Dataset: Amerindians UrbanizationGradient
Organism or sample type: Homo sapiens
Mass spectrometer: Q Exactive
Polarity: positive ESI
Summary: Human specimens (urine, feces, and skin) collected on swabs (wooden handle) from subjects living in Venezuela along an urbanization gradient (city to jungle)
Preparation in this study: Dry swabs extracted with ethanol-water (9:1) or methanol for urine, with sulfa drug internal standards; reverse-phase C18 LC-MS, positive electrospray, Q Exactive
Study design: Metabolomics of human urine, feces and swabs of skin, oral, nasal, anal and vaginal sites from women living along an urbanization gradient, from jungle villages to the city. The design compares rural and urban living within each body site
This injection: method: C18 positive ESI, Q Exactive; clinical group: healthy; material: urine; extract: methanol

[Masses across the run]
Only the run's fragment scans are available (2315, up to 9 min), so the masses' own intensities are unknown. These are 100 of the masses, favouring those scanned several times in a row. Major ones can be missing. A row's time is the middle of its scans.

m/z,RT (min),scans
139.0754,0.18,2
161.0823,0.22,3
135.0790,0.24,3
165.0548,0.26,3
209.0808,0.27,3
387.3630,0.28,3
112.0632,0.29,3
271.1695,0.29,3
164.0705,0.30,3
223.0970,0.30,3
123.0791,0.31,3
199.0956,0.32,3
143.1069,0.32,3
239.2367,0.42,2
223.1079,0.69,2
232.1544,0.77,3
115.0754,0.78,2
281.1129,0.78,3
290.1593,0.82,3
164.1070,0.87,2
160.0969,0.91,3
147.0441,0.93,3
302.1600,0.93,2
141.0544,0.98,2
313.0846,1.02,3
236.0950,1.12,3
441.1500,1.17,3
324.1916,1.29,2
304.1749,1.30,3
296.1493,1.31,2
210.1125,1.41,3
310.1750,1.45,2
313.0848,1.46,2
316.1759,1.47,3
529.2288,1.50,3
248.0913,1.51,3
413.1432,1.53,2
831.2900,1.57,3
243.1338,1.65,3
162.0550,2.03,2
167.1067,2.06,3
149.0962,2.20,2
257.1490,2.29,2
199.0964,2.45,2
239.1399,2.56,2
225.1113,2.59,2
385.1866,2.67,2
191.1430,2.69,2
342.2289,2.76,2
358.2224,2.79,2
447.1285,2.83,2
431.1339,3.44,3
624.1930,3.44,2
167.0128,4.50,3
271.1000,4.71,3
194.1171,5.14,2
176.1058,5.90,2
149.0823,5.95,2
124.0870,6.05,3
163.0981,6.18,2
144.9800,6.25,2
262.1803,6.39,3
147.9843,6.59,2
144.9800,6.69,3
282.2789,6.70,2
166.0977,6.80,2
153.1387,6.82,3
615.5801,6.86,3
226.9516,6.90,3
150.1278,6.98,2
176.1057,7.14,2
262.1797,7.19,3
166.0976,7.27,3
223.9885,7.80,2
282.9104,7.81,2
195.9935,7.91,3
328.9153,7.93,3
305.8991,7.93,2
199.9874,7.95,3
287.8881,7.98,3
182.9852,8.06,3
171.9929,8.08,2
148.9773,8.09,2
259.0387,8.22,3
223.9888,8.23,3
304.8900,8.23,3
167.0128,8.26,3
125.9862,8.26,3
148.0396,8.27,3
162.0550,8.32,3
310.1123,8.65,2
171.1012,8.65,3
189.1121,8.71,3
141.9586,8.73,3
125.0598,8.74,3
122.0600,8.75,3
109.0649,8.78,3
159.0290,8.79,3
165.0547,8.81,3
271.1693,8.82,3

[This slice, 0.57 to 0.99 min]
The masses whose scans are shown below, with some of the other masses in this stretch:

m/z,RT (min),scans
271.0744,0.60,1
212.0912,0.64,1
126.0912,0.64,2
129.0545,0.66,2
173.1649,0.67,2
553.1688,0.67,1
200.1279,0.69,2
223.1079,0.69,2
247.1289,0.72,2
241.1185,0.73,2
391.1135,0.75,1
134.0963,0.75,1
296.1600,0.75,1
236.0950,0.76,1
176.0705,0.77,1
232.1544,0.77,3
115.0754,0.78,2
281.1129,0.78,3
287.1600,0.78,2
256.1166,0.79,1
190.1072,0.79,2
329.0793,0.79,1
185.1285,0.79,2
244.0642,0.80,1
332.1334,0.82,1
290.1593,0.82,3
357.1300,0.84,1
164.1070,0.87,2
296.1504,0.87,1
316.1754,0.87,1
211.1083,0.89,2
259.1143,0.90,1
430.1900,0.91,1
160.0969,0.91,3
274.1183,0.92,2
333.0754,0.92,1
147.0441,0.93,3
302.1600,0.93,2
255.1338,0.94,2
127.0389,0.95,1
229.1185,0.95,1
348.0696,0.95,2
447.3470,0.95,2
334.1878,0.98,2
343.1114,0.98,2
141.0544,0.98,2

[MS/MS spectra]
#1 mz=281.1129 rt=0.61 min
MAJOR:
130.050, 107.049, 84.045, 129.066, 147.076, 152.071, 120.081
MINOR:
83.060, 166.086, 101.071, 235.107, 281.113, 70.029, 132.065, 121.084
Level 3: related to FA 9:4 amide of glutamine, with +O -CH2 (+1.9793 Da). Ion C13H17N2O5+, neutral C13H16N2O5.
Peaks:
m/z 281.113 precursor
m/z 235.107 C12H15N2O3+ (loss of CH2O2)
m/z 152.071 C8H10NO2+
m/z 147.076 C5H11N2O3+
m/z 130.050 C5H8NO3+
m/z 129.066 C5H9N2O2+
m/z 120.081 C8H10N+
m/z 107.049 C7H7O+
m/z 101.071 C4H9N2O+
m/z 84.045 C4H6NO+
m/z 83.060 C4H7N2+

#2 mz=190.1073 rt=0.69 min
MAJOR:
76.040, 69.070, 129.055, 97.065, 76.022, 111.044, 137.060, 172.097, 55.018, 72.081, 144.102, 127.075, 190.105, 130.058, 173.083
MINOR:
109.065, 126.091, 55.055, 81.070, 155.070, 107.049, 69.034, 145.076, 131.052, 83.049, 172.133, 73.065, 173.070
Ion formula C8H16NO4+; adduct and structure open.
Peaks:
m/z 172.097 C8H14NO3+ (loss of H2O)
m/z 155.070 C8H11O3+ (loss of H2O + NH3)
m/z 144.102 C7H14NO2+ (loss of CH2O2)
m/z 137.060 C8H9O2+ (loss of 2 H2O + NH3)
m/z 129.055 C6H9O3+ (loss of C2H7NO)
m/z 127.075 C7H11O2+ (loss of CH5NO2)
m/z 126.091 C7H12NO+ (loss of CH2O2 + H2O)
m/z 111.044 C6H7O2+
m/z 109.065 C7H9O+
m/z 107.049 C7H7O+
m/z 97.065 C6H9O+ (loss of C2H7NO3)
m/z 83.049 C5H7O+
m/z 81.070 C6H9+
m/z 76.040 C2H6NO2+
m/z 73.065 C4H9O+
m/z 72.081 C4H10N+
m/z 69.070 C5H9+
m/z 69.034 C4H5O+
m/z 55.055 C4H7+
m/z 55.018 C3H3O+

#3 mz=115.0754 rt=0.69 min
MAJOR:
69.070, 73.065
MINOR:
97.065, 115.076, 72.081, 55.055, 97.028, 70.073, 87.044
Ion C6H11O2+, likely [M+H]+ of C6H10O2; structure open.
Peaks:
m/z 115.076 precursor
m/z 97.065 C6H9O+ (loss of H2O)
m/z 73.065 C4H9O+ (loss of C2H2O)
m/z 69.070 C5H9+ (loss of CH2O2)

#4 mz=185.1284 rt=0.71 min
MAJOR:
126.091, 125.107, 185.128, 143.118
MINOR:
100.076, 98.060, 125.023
Ion formula C9H17N2O2+; adduct and structure open.
Peaks:
m/z 185.128 precursor
m/z 143.118 C7H15N2O+ (loss of C2H2O)
m/z 126.091 C7H12NO+ (loss of C2H5NO)
m/z 125.107 C7H13N2+ (loss of C2H4O2)
m/z 100.076 C5H10NO+ (loss of C4H7NO)
m/z 98.060 C5H8NO+ (loss of C4H9NO)

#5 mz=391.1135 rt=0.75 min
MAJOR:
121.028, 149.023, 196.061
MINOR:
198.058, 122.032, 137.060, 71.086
Ion formula C18H19N2O8+; adduct and structure open.
Peaks:
m/z 196.061 C9H10NO4+
m/z 149.023 C8H5O3+
m/z 121.028 C7H5O2+

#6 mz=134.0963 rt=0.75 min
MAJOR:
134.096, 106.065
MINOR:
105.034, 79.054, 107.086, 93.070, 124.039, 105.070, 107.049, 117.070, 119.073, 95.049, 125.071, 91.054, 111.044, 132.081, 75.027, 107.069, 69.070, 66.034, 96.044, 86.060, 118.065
Ion formula C9H12N+; adduct and structure open.
Peaks:
m/z 134.096 precursor
m/z 117.070 C9H9+ (loss of NH3)
m/z 107.086 C8H11+ (loss of HCN)
m/z 106.065 C7H8N+ (loss of C2H4)
m/z 105.070 C8H9+ (loss of CH3N)
m/z 93.070 C7H9+ (loss of C2H3N)
m/z 91.054 C7H7+ (loss of C2H5N)
m/z 79.054 C6H7+ (loss of C3H5N)

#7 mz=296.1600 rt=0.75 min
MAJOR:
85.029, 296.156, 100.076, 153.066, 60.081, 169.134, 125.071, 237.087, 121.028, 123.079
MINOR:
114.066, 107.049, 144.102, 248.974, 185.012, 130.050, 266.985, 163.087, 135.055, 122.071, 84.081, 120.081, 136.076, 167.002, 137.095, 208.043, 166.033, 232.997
Formula candidates: C14H22N3O4+, score 0.53. If right, neutral C14H21N3O4, [M+H]+. If C14H22N3O4+: assigned product ions: 237.087 C11H13N2O4+, 169.134 C9H17N2O+, 153.066 C7H9N2O2+, 144.102 C7H14NO2+, 130.050 C5H8NO3+, 125.071 C6H9N2O+, 121.028 C7H5O2+, 114.066 C4H8N3O+, 107.049 C7H7O+, 100.076 C5H10NO+, 85.029 C4H5O2+, 60.081 C3H10N+. Precursor loses C3H9N to 237.087.

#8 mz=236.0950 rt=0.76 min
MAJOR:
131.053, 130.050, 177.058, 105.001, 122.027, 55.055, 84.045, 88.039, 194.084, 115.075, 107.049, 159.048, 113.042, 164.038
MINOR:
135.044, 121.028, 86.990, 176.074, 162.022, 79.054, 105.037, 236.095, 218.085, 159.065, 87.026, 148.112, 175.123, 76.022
Ion C9H18NO4S+, likely [M+H]+ of C9H17NO4S; structure open. Class: Carboxylic acids and derivatives.
Peaks:
m/z 236.095 precursor
m/z 218.085 C9H16NO3S+ (loss of H2O)
m/z 194.084 C7H16NO3S+ (loss of C2H2O)
m/z 177.058 C7H13O3S+ (loss of C2H5NO)
m/z 176.074 C7H14NO2S+ (loss of C2H4O2)
m/z 164.038 C5H10NO3S+ (loss of C4H8O)
m/z 162.022 C5H8NO3S+ (loss of C4H10O)
m/z 159.065 C7H11O4+ (loss of C2H7NS)
m/z 159.048 C7H11O2S+ (loss of C2H7NO2)
m/z 135.044 C8H7O2+
m/z 131.053 C6H11OS+
m/z 130.050 C5H8NO3+
m/z 122.027 C3H8NO2S+
m/z 121.028 C7H5O2+
m/z 115.075 C6H11O2+
m/z 113.042 C6H9S+
m/z 107.049 C7H7O+
m/z 105.037 C4H9OS+
m/z 105.001 C3H5O2S+
m/z 88.039 C3H6NO2+
m/z 87.026 C4H7S+
m/z 86.990 C3H3OS+
m/z 84.045 C4H6NO+
m/z 79.054 C6H7+
m/z 55.055 C4H7+
Candidates for C9H17NO4S [M+H]+, with the chance of each:
2-acetamido-3-(4-hydroxybutan-2-ylsulfanyl)propanoic acid, CC(=O)NC(CSC(C)CCO)C(=O)O, p=0.12
CC(=O)NC(CSCC(C)CO)C(=O)O, p=0.05
something else, p=0.83

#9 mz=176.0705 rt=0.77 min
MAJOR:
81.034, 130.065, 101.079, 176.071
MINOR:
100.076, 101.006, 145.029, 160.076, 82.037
Ion C10H10NO2+, likely [M+H]+ of C10H9NO2; structure open.
Peaks:
m/z 176.071 precursor
m/z 130.065 C9H8N+ (loss of CH2O2)
m/z 81.034 C5H5O+ (loss of C5H5NO)
Candidates for C10H9NO2 [M+H]+, with the chance of each:
O=Cc1cccn1Cc1ccco1, p=0.46
something else, p=0.54

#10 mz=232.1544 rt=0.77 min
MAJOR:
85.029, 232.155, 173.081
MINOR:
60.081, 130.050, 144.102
Lipid: CAR 4:0 (C11H21NO4, [M+H]+). Branching and the place of the chain on the backbone are not determined.
Peaks:
m/z 232.155 precursor
m/z 173.081 C8H13O4+ (loss of C3H9N)
m/z 85.029 C4H5O2+
m/z 60.081 C3H10N+

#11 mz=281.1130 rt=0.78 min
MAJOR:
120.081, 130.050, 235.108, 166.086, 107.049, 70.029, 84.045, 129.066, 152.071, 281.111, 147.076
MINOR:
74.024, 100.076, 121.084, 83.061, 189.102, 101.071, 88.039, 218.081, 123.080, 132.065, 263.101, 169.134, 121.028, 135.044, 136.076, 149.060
Ion C13H17N2O5+, likely [M+H]+ of C13H16N2O5; structure open.
Peaks:
m/z 281.111 precursor
m/z 235.108 C12H15N2O3+ (loss of CH2O2)
m/z 218.081 C12H12NO3+ (loss of CH5NO2)
m/z 189.102 C11H13N2O+ (loss of C2H4O4)
m/z 166.086 C9H12NO2+
m/z 152.071 C8H10NO2+
m/z 147.076 C5H11N2O3+
m/z 130.050 C5H8NO3+
m/z 129.066 C5H9N2O2+
m/z 123.080 C8H11O+
m/z 120.081 C8H10N+
m/z 107.049 C7H7O+
m/z 101.071 C4H9N2O+
m/z 100.076 C5H10NO+
m/z 88.039 C3H6NO2+
m/z 84.045 C4H6NO+
m/z 83.061 C4H7N2+
m/z 74.024 C2H4NO2+
m/z 70.029 C3H4NO+
Candidates for C13H16N2O5 [M+H]+, with the chance of each:
3-hydroxyphenylacetoylglutamine, NC(=O)CCC(NC(=O)Cc1cccc(O)c1)C(=O)O, p=0.10
NC(=O)CCC(NC(=O)Cc1ccc(O)cc1)C(=O)O (in silico), p=0.06
something else, p=0.84

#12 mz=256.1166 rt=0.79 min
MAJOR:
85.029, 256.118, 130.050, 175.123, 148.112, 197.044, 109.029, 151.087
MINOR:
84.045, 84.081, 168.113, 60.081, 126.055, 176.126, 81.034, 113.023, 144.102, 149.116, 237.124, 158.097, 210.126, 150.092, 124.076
[M+H]+ of C12H17NO5; best candidate, uncertain: 2-furoylcarnitine, C[N+](C)(C)CC(CC(=O)[O-])OC(=O)c1ccco1.
Peaks:
m/z 256.118 precursor
m/z 197.044 C9H9O5+ (loss of C3H9N)
m/z 148.112 C10H14N+
m/z 130.050 C5H8NO3+
m/z 109.029 C6H5O2+
m/z 85.029 C4H5O2+
m/z 84.081 C5H10N+
m/z 84.045 C4H6NO+
m/z 60.081 C3H10N+
Candidates for C12H17NO5 [M+H]+, with the chance of each:
2-furoylcarnitine, C[N+](C)(C)CC(CC(=O)[O-])OC(=O)c1ccco1, p=0.60
something else, p=0.40

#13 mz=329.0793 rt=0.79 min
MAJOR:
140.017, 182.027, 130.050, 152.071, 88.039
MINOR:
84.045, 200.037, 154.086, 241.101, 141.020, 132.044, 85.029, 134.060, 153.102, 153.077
Ion C13H17N2O6S+, likely [M+H]+ of C13H16N2O6S; structure open. Class: Carboxylic acids and derivatives.
Peaks:
m/z 200.037 C8H10NO3S+
m/z 182.027 C8H8NO2S+
m/z 152.071 C8H10NO2+
m/z 140.017 C6H6NOS+
m/z 130.050 C5H8NO3+
m/z 88.039 C3H6NO2+
m/z 84.045 C4H6NO+
Candidates for C13H16N2O6S [M+H]+, with the chance of each:
CC(=O)Nc1ccc(O)c(S(=O)CC(NC(C)=O)C(=O)O)c1 (in silico), p=0.14
something else, p=0.86

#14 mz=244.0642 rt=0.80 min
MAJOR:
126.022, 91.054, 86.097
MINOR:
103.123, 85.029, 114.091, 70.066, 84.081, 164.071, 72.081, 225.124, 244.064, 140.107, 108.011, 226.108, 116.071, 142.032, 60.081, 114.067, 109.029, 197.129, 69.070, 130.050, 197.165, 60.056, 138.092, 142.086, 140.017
[M+H]+ of C10H13NO4S; best candidate, uncertain: phenylacetyltaurine, O=C(Cc1ccccc1)NCCS(=O)(=O)O.
Peaks:
m/z 244.064 precursor
m/z 164.071 C9H10NO2+ (loss of CH4O2S)
m/z 126.022 C2H8NO3S+
m/z 114.091 C6H12NO+
m/z 91.054 C7H7+
m/z 85.029 C4H5O2+
m/z 84.081 C5H10N+
m/z 72.081 C4H10N+
m/z 70.066 C4H8N+
Candidates for C10H13NO4S [M+H]+, with the chance of each:
phenylacetyltaurine, O=C(Cc1ccccc1)NCCS(=O)(=O)O, p=0.53
something else, p=0.47

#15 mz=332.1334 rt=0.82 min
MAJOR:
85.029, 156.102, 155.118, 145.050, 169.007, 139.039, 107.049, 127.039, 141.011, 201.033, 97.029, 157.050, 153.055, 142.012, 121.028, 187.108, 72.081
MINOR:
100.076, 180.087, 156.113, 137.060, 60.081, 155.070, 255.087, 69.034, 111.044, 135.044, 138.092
Best ion formula, uncertain: C14H22NO8+.
Peaks:
m/z 255.087 C12H15O6+ (loss of C2H7NO2)
m/z 180.087 C6H14NO5+
m/z 157.050 C7H9O4+
m/z 156.102 C8H14NO2+
m/z 155.070 C8H11O3+
m/z 153.055 C8H9O3+
m/z 145.050 C6H9O4+
m/z 139.039 C7H7O3+
m/z 137.060 C8H9O2+
m/z 135.044 C8H7O2+
m/z 127.039 C6H7O3+
m/z 121.028 C7H5O2+
m/z 111.044 C6H7O2+
m/z 107.049 C7H7O+
m/z 97.029 C5H5O2+
m/z 85.029 C4H5O2+
m/z 69.034 C4H5O+

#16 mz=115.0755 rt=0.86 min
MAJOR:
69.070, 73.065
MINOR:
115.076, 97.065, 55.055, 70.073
Ion C6H11O2+, likely [M+H]+ of C6H10O2; structure open.
Peaks:
m/z 115.076 precursor
m/z 97.065 C6H9O+ (loss of H2O)
m/z 73.065 C4H9O+ (loss of C2H2O)
m/z 69.070 C5H9+ (loss of CH2O2)
Candidates for C6H10O2 [M+H]+, with the chance of each:
Caprolactone, O=C1CCCCCO1, p=0.27
5-Hexanolide, CC1CCCC(=O)O1, p=0.05
Gamma-Caprolactone, CCC1CCC(=O)O1, p=0.04
something else, p=0.64

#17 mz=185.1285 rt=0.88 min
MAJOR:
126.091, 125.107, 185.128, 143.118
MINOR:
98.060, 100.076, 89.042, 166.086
Ion formula C9H17N2O2+; adduct and structure open.
Peaks:
m/z 185.128 precursor
m/z 143.118 C7H15N2O+ (loss of C2H2O)
m/z 126.091 C7H12NO+ (loss of C2H5NO)
m/z 125.107 C7H13N2+ (loss of C2H4O2)
m/z 100.076 C5H10NO+ (loss of C4H7NO)
m/z 98.060 C5H8NO+ (loss of C4H9NO)

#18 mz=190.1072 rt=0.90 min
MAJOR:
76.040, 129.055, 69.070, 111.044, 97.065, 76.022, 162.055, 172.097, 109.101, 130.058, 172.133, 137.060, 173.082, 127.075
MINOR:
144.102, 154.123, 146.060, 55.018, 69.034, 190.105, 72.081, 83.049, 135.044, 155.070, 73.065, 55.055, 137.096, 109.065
Ion formula C8H16NO4+; adduct and structure open.
Peaks:
m/z 172.097 C8H14NO3+ (loss of H2O)
m/z 155.070 C8H11O3+ (loss of H2O + NH3)
m/z 144.102 C7H14NO2+ (loss of CH2O2)
m/z 137.060 C8H9O2+ (loss of 2 H2O + NH3)
m/z 129.055 C6H9O3+ (loss of C2H7NO)
m/z 127.075 C7H11O2+ (loss of CH5NO2)
m/z 111.044 C6H7O2+
m/z 109.065 C7H9O+
m/z 97.065 C6H9O+ (loss of C2H7NO3)
m/z 83.049 C5H7O+
m/z 76.040 C2H6NO2+
m/z 73.065 C4H9O+
m/z 72.081 C4H10N+
m/z 69.070 C5H9+
m/z 69.034 C4H5O+
m/z 55.055 C4H7+
m/z 55.018 C3H3O+

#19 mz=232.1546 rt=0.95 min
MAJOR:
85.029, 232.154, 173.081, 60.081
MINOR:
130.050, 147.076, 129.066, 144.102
CAR 4:0, C11H21NO4, [M+H]+; acylcarnitine by its class-specific fragments. The spectrum gives chain length, not branching or attachment site.
Peaks:
m/z 232.154 precursor
m/z 173.081 C8H13O4+ (loss of C3H9N)
m/z 130.050 C5H8NO3+
m/z 85.029 C4H5O2+
m/z 60.081 C3H10N+

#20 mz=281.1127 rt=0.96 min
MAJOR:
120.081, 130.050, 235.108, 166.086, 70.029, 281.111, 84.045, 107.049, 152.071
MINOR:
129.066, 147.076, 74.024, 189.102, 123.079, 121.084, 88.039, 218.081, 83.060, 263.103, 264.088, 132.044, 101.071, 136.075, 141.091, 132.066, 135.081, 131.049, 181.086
Ion C13H17N2O5+, likely [M+H]+ of C13H16N2O5; structure open.
Peaks:
m/z 281.111 precursor
m/z 235.108 C12H15N2O3+ (loss of CH2O2)
m/z 218.081 C12H12NO3+ (loss of CH5NO2)
m/z 189.102 C11H13N2O+ (loss of C2H4O4)
m/z 166.086 C9H12NO2+
m/z 152.071 C8H10NO2+
m/z 147.076 C5H11N2O3+
m/z 130.050 C5H8NO3+
m/z 129.066 C5H9N2O2+
m/z 120.081 C8H10N+
m/z 107.049 C7H7O+
m/z 88.039 C3H6NO2+
m/z 84.045 C4H6NO+
m/z 74.024 C2H4NO2+
m/z 70.029 C3H4NO+
Candidates for C13H16N2O5 [M+H]+, with the chance of each:
3-hydroxyphenylacetoylglutamine, NC(=O)CCC(NC(=O)Cc1cccc(O)c1)C(=O)O, p=0.10
NC(=O)CCC(NC(=O)Cc1ccc(O)cc1)C(=O)O (in silico), p=0.06
something else, p=0.84

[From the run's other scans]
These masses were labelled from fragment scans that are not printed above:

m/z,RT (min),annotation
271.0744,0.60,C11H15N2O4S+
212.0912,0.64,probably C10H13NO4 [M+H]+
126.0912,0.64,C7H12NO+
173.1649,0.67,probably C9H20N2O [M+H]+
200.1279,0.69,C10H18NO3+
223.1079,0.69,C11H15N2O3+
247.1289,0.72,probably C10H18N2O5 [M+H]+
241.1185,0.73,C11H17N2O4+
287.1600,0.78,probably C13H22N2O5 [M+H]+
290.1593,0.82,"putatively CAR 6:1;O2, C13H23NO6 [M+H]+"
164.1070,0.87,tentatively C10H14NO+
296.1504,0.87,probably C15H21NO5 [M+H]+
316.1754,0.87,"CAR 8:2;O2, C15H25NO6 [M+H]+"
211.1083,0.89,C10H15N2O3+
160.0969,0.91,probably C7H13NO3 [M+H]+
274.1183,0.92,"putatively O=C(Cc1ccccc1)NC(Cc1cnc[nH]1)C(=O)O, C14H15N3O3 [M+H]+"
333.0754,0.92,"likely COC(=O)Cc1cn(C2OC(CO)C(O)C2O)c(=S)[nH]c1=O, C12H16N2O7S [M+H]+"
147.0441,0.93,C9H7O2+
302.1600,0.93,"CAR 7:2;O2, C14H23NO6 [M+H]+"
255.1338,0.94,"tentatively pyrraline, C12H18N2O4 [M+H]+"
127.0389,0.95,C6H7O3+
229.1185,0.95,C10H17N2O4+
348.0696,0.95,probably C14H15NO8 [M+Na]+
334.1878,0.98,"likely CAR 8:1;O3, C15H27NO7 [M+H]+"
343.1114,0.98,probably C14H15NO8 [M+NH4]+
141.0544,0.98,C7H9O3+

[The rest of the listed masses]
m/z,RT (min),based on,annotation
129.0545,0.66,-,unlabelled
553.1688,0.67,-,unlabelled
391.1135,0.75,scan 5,C18H19N2O8+
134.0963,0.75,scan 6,C9H12N+
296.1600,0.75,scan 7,unlabelled
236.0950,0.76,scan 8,probably C9H17NO4S [M+H]+
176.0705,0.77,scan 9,probably C10H9NO2 [M+H]+
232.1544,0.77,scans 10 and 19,"CAR 4:0, C11H21NO4 [M+H]+"
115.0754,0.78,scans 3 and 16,probably C6H10O2 [M+H]+
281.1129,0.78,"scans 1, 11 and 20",probably C13H16N2O5 [M+H]+
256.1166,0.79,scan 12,"tentatively 2-furoylcarnitine, C12H17NO5 [M+H]+"
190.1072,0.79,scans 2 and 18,C8H16NO4+
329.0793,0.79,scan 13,probably C13H16N2O6S [M+H]+
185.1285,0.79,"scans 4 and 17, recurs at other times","C9H17N2O2+ (perhaps background, or a peak's tail)"
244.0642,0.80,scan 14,"tentatively phenylacetyltaurine, C10H13NO4S [M+H]+"
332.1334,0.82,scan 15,tentatively C14H22NO8+
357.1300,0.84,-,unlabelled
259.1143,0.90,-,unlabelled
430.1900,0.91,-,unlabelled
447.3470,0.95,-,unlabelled